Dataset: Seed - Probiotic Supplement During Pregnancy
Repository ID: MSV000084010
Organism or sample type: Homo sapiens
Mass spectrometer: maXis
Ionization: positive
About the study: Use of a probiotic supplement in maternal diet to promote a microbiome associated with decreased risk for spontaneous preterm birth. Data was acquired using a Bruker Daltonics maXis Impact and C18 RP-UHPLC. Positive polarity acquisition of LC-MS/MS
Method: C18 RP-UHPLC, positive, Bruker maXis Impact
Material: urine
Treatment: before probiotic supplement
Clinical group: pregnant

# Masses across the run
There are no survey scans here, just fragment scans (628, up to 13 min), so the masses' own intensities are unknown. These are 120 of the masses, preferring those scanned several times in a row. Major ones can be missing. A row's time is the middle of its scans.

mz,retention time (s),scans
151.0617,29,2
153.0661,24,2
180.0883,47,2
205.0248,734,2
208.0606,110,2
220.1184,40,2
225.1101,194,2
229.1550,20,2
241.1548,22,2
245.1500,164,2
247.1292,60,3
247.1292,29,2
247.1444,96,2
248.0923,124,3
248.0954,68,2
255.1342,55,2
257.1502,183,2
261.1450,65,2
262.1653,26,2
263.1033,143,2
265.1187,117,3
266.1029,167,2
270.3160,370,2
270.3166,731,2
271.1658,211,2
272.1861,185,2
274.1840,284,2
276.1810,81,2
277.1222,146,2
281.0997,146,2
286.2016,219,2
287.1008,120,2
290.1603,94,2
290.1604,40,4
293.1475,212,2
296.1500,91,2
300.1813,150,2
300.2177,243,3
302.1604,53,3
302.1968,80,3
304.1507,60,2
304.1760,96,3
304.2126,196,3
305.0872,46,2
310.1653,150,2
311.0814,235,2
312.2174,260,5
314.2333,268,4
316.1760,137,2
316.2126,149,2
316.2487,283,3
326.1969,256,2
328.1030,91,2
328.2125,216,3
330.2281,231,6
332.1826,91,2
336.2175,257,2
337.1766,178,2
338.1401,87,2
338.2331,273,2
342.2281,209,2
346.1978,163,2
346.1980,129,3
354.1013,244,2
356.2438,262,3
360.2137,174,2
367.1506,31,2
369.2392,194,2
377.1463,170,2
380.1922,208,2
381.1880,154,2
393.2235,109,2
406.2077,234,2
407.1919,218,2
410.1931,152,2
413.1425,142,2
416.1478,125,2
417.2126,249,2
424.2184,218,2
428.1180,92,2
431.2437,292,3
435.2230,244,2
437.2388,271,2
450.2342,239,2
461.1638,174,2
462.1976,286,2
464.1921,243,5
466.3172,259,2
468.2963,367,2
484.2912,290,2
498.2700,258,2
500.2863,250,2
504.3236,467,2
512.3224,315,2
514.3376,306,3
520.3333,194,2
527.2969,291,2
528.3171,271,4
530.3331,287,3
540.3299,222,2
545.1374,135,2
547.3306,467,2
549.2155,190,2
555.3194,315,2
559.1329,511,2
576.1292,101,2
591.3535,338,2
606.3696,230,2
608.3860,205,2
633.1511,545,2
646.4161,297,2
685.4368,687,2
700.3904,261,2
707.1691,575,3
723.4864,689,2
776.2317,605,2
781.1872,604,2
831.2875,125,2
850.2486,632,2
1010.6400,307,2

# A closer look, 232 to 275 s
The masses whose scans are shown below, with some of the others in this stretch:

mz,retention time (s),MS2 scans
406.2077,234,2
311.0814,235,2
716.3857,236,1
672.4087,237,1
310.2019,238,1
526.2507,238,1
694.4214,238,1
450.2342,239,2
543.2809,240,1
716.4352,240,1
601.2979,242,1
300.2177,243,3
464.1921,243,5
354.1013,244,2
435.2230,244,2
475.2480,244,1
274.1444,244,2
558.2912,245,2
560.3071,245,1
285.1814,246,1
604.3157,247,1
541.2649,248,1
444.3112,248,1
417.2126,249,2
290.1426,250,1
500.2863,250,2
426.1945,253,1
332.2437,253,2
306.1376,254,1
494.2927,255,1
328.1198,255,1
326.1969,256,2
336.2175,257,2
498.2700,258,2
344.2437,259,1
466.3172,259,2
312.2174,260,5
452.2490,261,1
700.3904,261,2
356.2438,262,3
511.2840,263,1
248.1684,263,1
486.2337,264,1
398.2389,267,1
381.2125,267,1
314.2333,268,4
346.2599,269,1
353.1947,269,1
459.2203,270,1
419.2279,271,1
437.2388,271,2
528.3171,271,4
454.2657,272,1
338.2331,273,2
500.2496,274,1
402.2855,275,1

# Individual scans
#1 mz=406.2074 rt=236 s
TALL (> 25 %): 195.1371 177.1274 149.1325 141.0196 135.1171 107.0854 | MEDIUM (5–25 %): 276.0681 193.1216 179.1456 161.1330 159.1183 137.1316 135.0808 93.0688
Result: Likely formula C18H28O9 ([M+NH4]+, ion C18H32NO9+). This ion alone may not settle the call.
Assigned peaks:
  107.0854 = C8H11+
  135.0808 = C9H11O+
  135.1171 = C10H15+
  149.1325 = C11H17+
  161.1330 = C12H17+
  177.1274 = C12H17O+

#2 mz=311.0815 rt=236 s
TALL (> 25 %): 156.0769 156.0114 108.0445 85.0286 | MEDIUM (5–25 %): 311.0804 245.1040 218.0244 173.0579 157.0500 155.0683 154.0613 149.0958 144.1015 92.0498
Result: [M+H]+ of C12H14N4O4S; best candidate, uncertain: Sulfadimethoxine, COc1cc(NS(=O)(=O)c2ccc(N)cc2)nc(OC)n1. Class: Benzene and substituted derivatives.
Assigned peaks:
  85.0286 = C4H5O2+
  92.0498 = C6H6N+
  108.0445 = C6H6NO+
  149.0958 = C10H13O+
  154.0613 = C6H8N3O2+
  156.0114 = C6H6NO2S+
  156.0769 = C6H10N3O2+
  157.0500 = C7H9O4+
  245.1040 = C12H13N4O2+ (H2O2S lost)
  311.0804 = C12H15N4O4S+ (precursor)
Possible structures for C12H14N4O4S [M+H]+ (probability):
  Sulfadimethoxine, COc1cc(NS(=O)(=O)c2ccc(N)cc2)nc(OC)n1: 0.58
  sulphamoprine, COc1cc(OC)nc(NS(=O)(=O)c2ccc(N)cc2)n1: 0.15
  Sulfadoxine, COc1ncnc(NS(=O)(=O)c2ccc(N)cc2)c1OC: 0.10
  not listed: 0.17

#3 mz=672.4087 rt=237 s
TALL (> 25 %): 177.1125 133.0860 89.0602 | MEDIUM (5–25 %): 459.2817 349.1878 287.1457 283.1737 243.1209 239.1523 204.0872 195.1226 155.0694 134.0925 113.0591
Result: Fragments with one fitting formula: 133.0860 C6H13O3+, 89.0602 C4H9O2+. Possible markers: 133.0860 (polyethylene glycol unit), 89.0602 (polyethylene glycol unit).

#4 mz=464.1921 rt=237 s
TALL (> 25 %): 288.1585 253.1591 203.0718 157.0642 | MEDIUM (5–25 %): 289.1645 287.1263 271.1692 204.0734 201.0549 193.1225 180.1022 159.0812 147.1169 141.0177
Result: Tentative composition C23H30NO9+.

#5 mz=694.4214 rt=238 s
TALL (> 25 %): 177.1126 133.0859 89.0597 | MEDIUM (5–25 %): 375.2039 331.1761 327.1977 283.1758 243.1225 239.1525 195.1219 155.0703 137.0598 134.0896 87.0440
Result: Fragments with one fitting formula: 155.0703 C8H11O3+, 133.0859 C6H13O3+, 89.0597 C4H9O2+, 87.0440 C4H7O2+. Possible markers: 133.0859 (polyethylene glycol unit), 89.0597 (polyethylene glycol unit).

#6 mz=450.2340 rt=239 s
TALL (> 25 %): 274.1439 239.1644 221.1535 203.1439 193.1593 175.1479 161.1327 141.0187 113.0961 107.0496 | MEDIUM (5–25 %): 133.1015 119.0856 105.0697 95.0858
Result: Likely formula C20H32O10 ([M+NH4]+, ion C20H36NO10+).
Assigned peaks:
  95.0858 = C7H11+
  105.0697 = C8H9+
  107.0496 = C7H7O+
  113.0961 = C7H13O+
  119.0856 = C9H11+
  133.1015 = C10H13+
  141.0187 = C6H5O4+
  161.1327 = C12H17+
  175.1479 = C13H19+
  193.1593 = C13H21O+
  203.1439 = C14H19O+
  221.1535 = C14H21O2+
  239.1644 = C14H23O3+

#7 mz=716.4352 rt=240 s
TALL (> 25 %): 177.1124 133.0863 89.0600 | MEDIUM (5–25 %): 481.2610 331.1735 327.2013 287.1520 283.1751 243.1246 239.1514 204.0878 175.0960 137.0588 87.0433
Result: Fragments with one fitting formula: 133.0863 C6H13O3+, 89.0600 C4H9O2+. Possible markers: 133.0863 (polyethylene glycol unit), 89.0600 (polyethylene glycol unit).

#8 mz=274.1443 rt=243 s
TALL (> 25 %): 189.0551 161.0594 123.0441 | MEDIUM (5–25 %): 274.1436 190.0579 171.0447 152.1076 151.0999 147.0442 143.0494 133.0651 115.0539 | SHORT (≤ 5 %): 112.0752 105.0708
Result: Composition C16H20NO3+; not identified further.
Assigned peaks:
  105.0708 = C8H9+
  112.0752 = C6H10NO+
  115.0539 = C9H7+
  123.0441 = C7H7O2+
  133.0651 = C9H9O+
  143.0494 = C10H7O+
  147.0442 = C9H7O2+
  152.1076 = C9H14NO+
  161.0594 = C10H9O2+
  171.0447 = C11H7O2+
  189.0551 = C11H9O3+ (C5H11N lost)
  274.1436 = C16H20NO3+ (precursor)

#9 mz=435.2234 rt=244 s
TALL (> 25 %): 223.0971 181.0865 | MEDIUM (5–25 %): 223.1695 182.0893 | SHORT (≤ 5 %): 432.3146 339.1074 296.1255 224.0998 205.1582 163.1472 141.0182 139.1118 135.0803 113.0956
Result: Tentative composition C20H35O10+.
Assigned peaks:
  139.1118 = C9H15O+
  181.0865 = C10H13O3+
  223.0971 = C12H15O4+
  223.1695 = C14H23O2+

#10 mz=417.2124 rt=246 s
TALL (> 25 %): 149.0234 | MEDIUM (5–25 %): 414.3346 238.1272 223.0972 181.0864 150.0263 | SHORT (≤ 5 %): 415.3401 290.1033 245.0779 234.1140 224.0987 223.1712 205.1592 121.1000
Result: Composition C20H33O9+; not identified further. This ion alone may not settle the call.
Assigned peaks:
  149.0234 = C8H5O3+
  181.0864 = C10H13O3+
  223.0972 = C12H15O4+

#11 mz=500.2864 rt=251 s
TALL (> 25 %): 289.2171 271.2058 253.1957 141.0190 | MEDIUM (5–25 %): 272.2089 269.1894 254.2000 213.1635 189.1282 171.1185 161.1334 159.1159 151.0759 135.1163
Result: [M+NH4]+ of C25H38O9; a weak lead is 11-beta-hydroxyandrosterone-3-glucuronide, CC12CC(O)C3C(CCC4CC(OC5OC(C(=O)O)C(O)C(O)C5O)CCC43C)C1CCC2=O or something close to it.
Assigned peaks:
  135.1163 = C10H15+
  141.0190 = C6H5O4+
  151.0759 = C9H11O2+
  161.1334 = C12H17+
  189.1282 = C13H17O+
  213.1635 = C16H21+
  253.1957 = C19H25+
  271.2058 = C19H27O+
  289.2171 = C19H29O2+
Possible structures for C25H38O9 [M+NH4]+ (probability):
  11-beta-hydroxyandrosterone-3-glucuronide, CC12CC(O)C3C(CCC4CC(OC5OC(C(=O)O)C(O)C(O)C5O)CCC43C)C1CCC2=O: 0.41
  CC12CCC3C(CCC4CC(OC5OC(C(=O)O)C(O)C(O)C5O)CC(O)C43C)C1CCC2=O: 0.07
  not listed: 0.52

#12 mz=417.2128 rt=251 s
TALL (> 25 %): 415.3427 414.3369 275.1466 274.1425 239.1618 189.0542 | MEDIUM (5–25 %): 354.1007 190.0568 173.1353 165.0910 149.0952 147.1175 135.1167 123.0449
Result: Fragments with one fitting formula: 147.1175 C11H15+, 135.1167 C10H15+.

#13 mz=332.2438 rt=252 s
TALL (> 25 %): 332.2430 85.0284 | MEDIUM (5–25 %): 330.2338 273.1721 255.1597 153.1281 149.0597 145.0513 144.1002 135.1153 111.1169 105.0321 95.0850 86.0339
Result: Composition C17H34NO5+; not identified further. Class: Fatty Acyls. This scan alone may not settle the call.
Assigned peaks:
  85.0284 = C4H5O2+
  95.0850 = C7H11+
  111.1169 = C8H15+
  149.0597 = C9H9O2+
  153.1281 = C10H17O+
  255.1597 = C14H23O4+
  332.2430 = C17H34NO5+ (precursor)

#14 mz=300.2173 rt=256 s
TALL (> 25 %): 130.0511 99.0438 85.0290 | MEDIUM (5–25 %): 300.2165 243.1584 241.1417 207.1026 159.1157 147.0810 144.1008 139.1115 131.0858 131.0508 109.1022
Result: A weak lead: CAR 9:1, C16H29NO4, [M+H]+.
Assigned peaks:
  85.0290 = C4H5O2+
  99.0438 = C5H7O2+
  109.1022 = C8H13+
  130.0511 = C5H8NO3+
  131.0858 = C10H11+
  139.1115 = C9H15O+
  147.0810 = C10H11O+
  300.2165 = C16H30NO4+ (precursor)

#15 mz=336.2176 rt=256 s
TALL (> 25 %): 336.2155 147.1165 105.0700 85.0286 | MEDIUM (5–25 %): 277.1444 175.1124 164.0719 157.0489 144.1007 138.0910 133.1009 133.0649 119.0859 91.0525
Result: A weak lead: CAR 12:4, C19H29NO4, [M+H]+.
Assigned peaks:
  85.0286 = C4H5O2+
  105.0700 = C8H9+
  119.0859 = C9H11+
  133.0649 = C9H9O+
  133.1009 = C10H13+
  138.0910 = C8H12NO+
  147.1165 = C11H15+
  157.0489 = C7H9O4+
  164.0719 = C9H10NO2+
  175.1124 = C12H15O+
  277.1444 = C16H21O4+ (C3H9N lost)
  336.2155 = C19H30NO4+ (precursor)

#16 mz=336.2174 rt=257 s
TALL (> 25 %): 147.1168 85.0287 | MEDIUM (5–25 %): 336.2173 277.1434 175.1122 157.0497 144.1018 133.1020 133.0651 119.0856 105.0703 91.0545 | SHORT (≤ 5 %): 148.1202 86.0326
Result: A weak lead: CAR 12:4, C19H29NO4, [M+H]+.
Assigned peaks:
  85.0287 = C4H5O2+
  91.0545 = C7H7+
  105.0703 = C8H9+
  119.0856 = C9H11+
  133.0651 = C9H9O+
  133.1020 = C10H13+
  144.1018 = C7H14NO2+
  147.1168 = C11H15+
  157.0497 = C7H9O4+
  175.1122 = C12H15O+
  277.1434 = C16H21O4+ (C3H9N lost)
  336.2173 = C19H30NO4+ (precursor)

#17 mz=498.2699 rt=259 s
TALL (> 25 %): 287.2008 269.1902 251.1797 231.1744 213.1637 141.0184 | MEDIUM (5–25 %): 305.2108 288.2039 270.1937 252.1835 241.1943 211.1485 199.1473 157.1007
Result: Likely formula C25H36O9 ([M+NH4]+, ion C25H40NO9+). Class: Steroids and steroid derivatives.
Assigned peaks:
  141.0184 = C6H5O4+
  157.1007 = C12H13+
  211.1485 = C16H19+
  213.1637 = C16H21+
  231.1744 = C16H23O+
  251.1797 = C19H23+
  269.1902 = C19H25O+
  287.2008 = C19H27O2+
  305.2108 = C19H29O3+
Possible structures for C25H36O9 [M+NH4]+ (probability):
  11-Oxo-androsterone glucuronide, CC12CC(=O)C3C(CCC4CC(OC5OC(C(=O)O)C(O)C(O)C5O)CCC43C)C1CCC2=O: 0.10
  not listed: 0.90

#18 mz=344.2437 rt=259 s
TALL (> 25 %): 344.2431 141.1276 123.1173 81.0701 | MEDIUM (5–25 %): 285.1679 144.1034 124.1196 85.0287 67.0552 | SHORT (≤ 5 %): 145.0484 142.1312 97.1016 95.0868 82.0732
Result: Composition C18H34NO5+; not identified further.
Assigned peaks:
  67.0552 = C5H7+
  81.0701 = C6H9+
  85.0287 = C4H5O2+
  97.1016 = C7H13+
  123.1173 = C9H15+
  141.1276 = C9H17O+

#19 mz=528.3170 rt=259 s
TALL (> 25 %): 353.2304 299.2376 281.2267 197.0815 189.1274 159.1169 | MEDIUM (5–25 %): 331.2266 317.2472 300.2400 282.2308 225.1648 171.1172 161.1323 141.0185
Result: Likely formula C27H42O9 ([M+NH4]+, ion C27H46NO9+). This scan alone may not settle the call.
Assigned peaks:
  141.0185 = C6H5O4+
  159.1169 = C12H15+
  161.1323 = C12H17+
  171.1172 = C13H15+
  189.1274 = C13H17O+
  197.0815 = C10H13O4+
  225.1648 = C17H21+
  281.2267 = C21H29+
  299.2376 = C21H31O+
  317.2472 = C21H33O2+
  331.2266 = C21H31O3+

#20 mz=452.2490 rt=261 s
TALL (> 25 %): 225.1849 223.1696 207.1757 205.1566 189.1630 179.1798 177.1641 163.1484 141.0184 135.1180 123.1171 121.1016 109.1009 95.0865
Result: Composition C20H38NO10+; not identified further.
Assigned peaks:
  95.0865 = C7H11+
  109.1009 = C8H13+
  121.1016 = C9H13+
  123.1171 = C9H15+
  135.1180 = C10H15+
  141.0184 = C6H5O4+
  163.1484 = C12H19+
  177.1641 = C13H21+
  179.1798 = C13H23+
  223.1696 = C14H23O2+
  225.1849 = C14H25O2+

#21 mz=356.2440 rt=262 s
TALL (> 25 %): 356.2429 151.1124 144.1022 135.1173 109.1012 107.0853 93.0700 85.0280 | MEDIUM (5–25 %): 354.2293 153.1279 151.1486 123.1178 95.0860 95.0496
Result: Likely formula C19H33NO5 ([M+H]+, ion C19H34NO5+).
Assigned peaks:
  85.0280 = C4H5O2+
  93.0700 = C7H9+
  95.0496 = C6H7O+
  95.0860 = C7H11+
  107.0853 = C8H11+
  109.1012 = C8H13+
  123.1178 = C9H15+
  135.1173 = C10H15+
  144.1022 = C7H14NO2+
  151.1124 = C10H15O+
  151.1486 = C11H19+
  153.1279 = C10H17O+
  356.2429 = C19H34NO5+ (precursor)

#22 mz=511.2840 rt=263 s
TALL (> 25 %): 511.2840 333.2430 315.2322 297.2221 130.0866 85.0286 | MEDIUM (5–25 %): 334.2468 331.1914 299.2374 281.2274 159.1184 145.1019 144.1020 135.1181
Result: Fragments with one fitting formula: 145.1019 C11H13+, 144.1020 C7H14NO2+, 130.0866 C6H12NO2+, 85.0286 C4H5O2+.

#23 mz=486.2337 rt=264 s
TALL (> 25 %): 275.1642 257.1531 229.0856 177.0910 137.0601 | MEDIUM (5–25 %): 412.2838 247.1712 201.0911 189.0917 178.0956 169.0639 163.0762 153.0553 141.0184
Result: Likely formula C23H32O10 ([M+NH4]+, ion C23H36NO10+).
Assigned peaks:
  137.0601 = C8H9O2+
  141.0184 = C6H5O4+
  153.0553 = C8H9O3+
  163.0762 = C10H11O2+
  177.0910 = C11H13O2+
  189.0917 = C12H13O2+
  201.0911 = C13H13O2+
  229.0856 = C14H13O3+
  257.1531 = C17H21O2+
  275.1642 = C17H23O3+

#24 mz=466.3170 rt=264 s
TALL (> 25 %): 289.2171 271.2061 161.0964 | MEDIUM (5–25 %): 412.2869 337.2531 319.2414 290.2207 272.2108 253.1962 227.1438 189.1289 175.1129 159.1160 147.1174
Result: Tentative composition C26H44NO6+.
Assigned peaks:
  147.1174 = C11H15+
  161.0964 = C11H13O+
  175.1129 = C12H15O+
  227.1438 = C16H19O+
  253.1962 = C19H25+
  271.2061 = C19H27O+
  289.2171 = C19H29O2+
  337.2531 = C24H33O+

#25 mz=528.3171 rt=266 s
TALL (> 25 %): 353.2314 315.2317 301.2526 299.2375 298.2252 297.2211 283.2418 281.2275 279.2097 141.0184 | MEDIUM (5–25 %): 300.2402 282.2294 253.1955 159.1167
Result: Likely formula C27H42O9 ([M+NH4]+, ion C27H46NO9+). Class: Steroids and steroid derivatives.
Assigned peaks:
  141.0184 = C6H5O4+
  159.1167 = C12H15+
  253.1955 = C19H25+
  281.2275 = C21H29+
  283.2418 = C21H31+
  299.2375 = C21H31O+
  301.2526 = C21H33O+
  315.2317 = C21H31O2+

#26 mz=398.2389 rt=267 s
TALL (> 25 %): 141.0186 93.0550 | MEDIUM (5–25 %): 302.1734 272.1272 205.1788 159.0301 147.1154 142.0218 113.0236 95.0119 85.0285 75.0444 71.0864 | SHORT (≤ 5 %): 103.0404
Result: Likely formula C17H32O9 ([M+NH4]+, ion C17H36NO9+).
Assigned peaks:
  71.0864 = C5H11+
  75.0444 = C3H7O2+
  85.0285 = C4H5O2+
  93.0550 = C3H9O3+
  113.0236 = C5H5O3+
  141.0186 = C6H5O4+

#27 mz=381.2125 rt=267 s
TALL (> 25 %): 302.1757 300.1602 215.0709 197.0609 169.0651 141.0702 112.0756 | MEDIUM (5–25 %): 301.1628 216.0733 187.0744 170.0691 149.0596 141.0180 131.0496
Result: Composition C17H33O9+; not identified further. This ion alone may not settle the call.
Assigned peaks:
  131.0496 = C9H7O+
  141.0180 = C6H5O4+
  141.0702 = C11H9+
  149.0596 = C9H9O2+
  169.0651 = C12H9O+
  197.0609 = C13H9O2+

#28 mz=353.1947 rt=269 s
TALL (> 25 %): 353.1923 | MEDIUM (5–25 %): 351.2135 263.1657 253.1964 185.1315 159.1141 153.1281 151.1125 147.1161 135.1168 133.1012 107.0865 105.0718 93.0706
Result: Tentative composition C17H30NaO6+. This scan alone may not settle the call.
Assigned peaks:
  93.0706 = C7H9+
  107.0865 = C8H11+
  133.1012 = C10H13+
  135.1168 = C10H15+
  151.1125 = C10H15O+
  153.1281 = C10H17O+
  353.1923 = C17H30NaO6+ (precursor)

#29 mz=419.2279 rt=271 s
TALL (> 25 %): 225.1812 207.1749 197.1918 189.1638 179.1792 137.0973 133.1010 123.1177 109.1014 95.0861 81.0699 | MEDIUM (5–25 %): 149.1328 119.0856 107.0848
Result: Likely formula C20H34O9 ([M+H]+, ion C20H35O9+).
Assigned peaks:
  81.0699 = C6H9+
  95.0861 = C7H11+
  107.0848 = C8H11+
  109.1014 = C8H13+
  119.0856 = C9H11+
  123.1177 = C9H15+
  133.1010 = C10H13+
  149.1328 = C11H17+
  179.1792 = C13H23+
  189.1638 = C14H21+
  207.1749 = C14H23O+

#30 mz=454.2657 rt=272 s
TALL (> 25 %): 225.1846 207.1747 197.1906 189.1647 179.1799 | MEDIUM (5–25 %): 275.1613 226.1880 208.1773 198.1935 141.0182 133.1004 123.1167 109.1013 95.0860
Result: Likely formula C20H36O10 ([M+NH4]+, ion C20H40NO10+). Class: Fatty Acyls.
Assigned peaks:
  95.0860 = C7H11+
  109.1013 = C8H13+
  123.1167 = C9H15+
  133.1004 = C10H13+
  141.0182 = C6H5O4+
  179.1799 = C13H23+
  189.1647 = C14H21+
  197.1906 = C13H25O+
  207.1747 = C14H23O+
  225.1846 = C14H25O2+

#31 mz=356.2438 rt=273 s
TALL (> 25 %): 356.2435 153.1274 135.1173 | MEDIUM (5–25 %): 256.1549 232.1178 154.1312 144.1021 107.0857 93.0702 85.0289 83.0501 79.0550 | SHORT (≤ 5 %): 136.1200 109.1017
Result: Likely formula C19H33NO5 ([M+H]+, ion C19H34NO5+). Class: Fatty Acyls.
Assigned peaks:
  79.0550 = C6H7+
  83.0501 = C5H7O+
  85.0289 = C4H5O2+
  93.0702 = C7H9+
  107.0857 = C8H11+
  109.1017 = C8H13+
  135.1173 = C10H15+
  144.1021 = C7H14NO2+
  153.1274 = C10H17O+
  232.1178 = C10H18NO5+
  256.1549 = C13H22NO4+
  356.2435 = C19H34NO5+ (precursor)

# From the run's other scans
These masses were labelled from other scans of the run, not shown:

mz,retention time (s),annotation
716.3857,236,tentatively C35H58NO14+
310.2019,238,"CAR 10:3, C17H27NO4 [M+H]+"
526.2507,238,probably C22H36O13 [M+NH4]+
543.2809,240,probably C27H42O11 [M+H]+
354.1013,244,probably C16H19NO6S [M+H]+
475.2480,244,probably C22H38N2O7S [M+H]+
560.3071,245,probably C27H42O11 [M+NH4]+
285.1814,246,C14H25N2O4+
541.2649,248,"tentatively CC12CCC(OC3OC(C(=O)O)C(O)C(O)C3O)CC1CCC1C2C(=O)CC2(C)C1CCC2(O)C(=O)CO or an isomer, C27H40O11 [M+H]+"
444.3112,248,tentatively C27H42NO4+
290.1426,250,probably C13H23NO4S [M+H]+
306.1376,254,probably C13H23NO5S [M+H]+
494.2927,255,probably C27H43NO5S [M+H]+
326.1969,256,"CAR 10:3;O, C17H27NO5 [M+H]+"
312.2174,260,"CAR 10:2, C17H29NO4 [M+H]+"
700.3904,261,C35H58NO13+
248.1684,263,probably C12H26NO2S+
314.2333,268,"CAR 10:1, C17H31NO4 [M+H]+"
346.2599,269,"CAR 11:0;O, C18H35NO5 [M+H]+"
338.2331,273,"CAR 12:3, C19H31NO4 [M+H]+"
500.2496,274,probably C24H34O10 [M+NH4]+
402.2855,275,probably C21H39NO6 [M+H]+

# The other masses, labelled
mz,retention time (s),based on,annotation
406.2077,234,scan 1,probably C18H28O9 [M+NH4]+
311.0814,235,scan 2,"tentatively Sulfadimethoxine, C12H14N4O4S [M+H]+, often an added standard"
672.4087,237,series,"probably an ethoxylated polymer, one of a series 44.026 Da apart in neutral mass"
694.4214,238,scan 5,no label
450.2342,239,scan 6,probably C20H32O10 [M+NH4]+
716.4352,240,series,"probably an ethoxylated polymer, one of a series 44.026 Da apart in neutral mass"
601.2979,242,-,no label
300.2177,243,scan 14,"tentatively CAR 9:1, C16H29NO4 [M+H]+"
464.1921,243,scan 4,tentatively C23H30NO9+
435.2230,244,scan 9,tentatively C20H35O10+
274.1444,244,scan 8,C16H20NO3+
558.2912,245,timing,probably [M+NH4]+ of the molecule that gives 541.2649 (C27H40O11)
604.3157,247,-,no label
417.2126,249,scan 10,probably C20H33O9+
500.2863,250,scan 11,"tentatively 11-beta-hydroxyandrosterone-3-glucuronide or an isomer, C25H38O9 [M+NH4]+"
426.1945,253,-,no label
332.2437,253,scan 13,probably C17H34NO5+
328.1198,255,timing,probably [M+Na]+ of the molecule that gives 306.1376 (C13H23NO5S)
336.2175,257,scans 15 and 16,"tentatively CAR 12:4, C19H29NO4 [M+H]+"
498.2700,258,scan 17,probably C25H36O9 [M+NH4]+
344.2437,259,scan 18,C18H34NO5+
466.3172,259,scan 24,tentatively C26H44NO6+
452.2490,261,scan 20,C20H38NO10+
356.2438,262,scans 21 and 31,probably C19H33NO5 [M+H]+
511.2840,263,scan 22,no label
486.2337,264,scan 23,probably C23H32O10 [M+NH4]+
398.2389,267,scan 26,probably C17H32O9 [M+NH4]+
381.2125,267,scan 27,probably C17H33O9+
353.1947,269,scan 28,tentatively C17H30NaO6+
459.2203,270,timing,probably [M+Na]+ of the molecule that gives 454.2657 (C20H36O10)
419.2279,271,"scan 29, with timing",probably [M+H-H2O]+ of the molecule that gives 454.2657 (C20H36O10)
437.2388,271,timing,probably [M+H]+ of the molecule that gives 454.2657 (C20H36O10)
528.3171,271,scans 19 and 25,probably C27H42O9 [M+NH4]+
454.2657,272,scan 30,probably C20H36O10 [M+NH4]+

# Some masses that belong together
- At 248 s, 2 masses probably come from one molecule, tentatively CC12CCC(OC3OC(C(=O)O)C(O)C(O)C3O)CC1CCC1C2C(=O)CC2(C)C1CCC2(O)C(=O)CO or an isomer (C27H40O11): 541.2649 [M+H]+ and 558.2912 [M+NH4]+.
- At 254 s, 2 masses probably come from one molecule, C13H23NO5S: 306.1376 [M+H]+ and 328.1198 [M+Na]+.
- At 272 s, 4 masses probably come from one molecule, C20H36O10: 454.2657 [M+NH4]+, 437.2388 [M+H]+, 459.2203 [M+Na]+ and 419.2279 [M+H-H2O]+.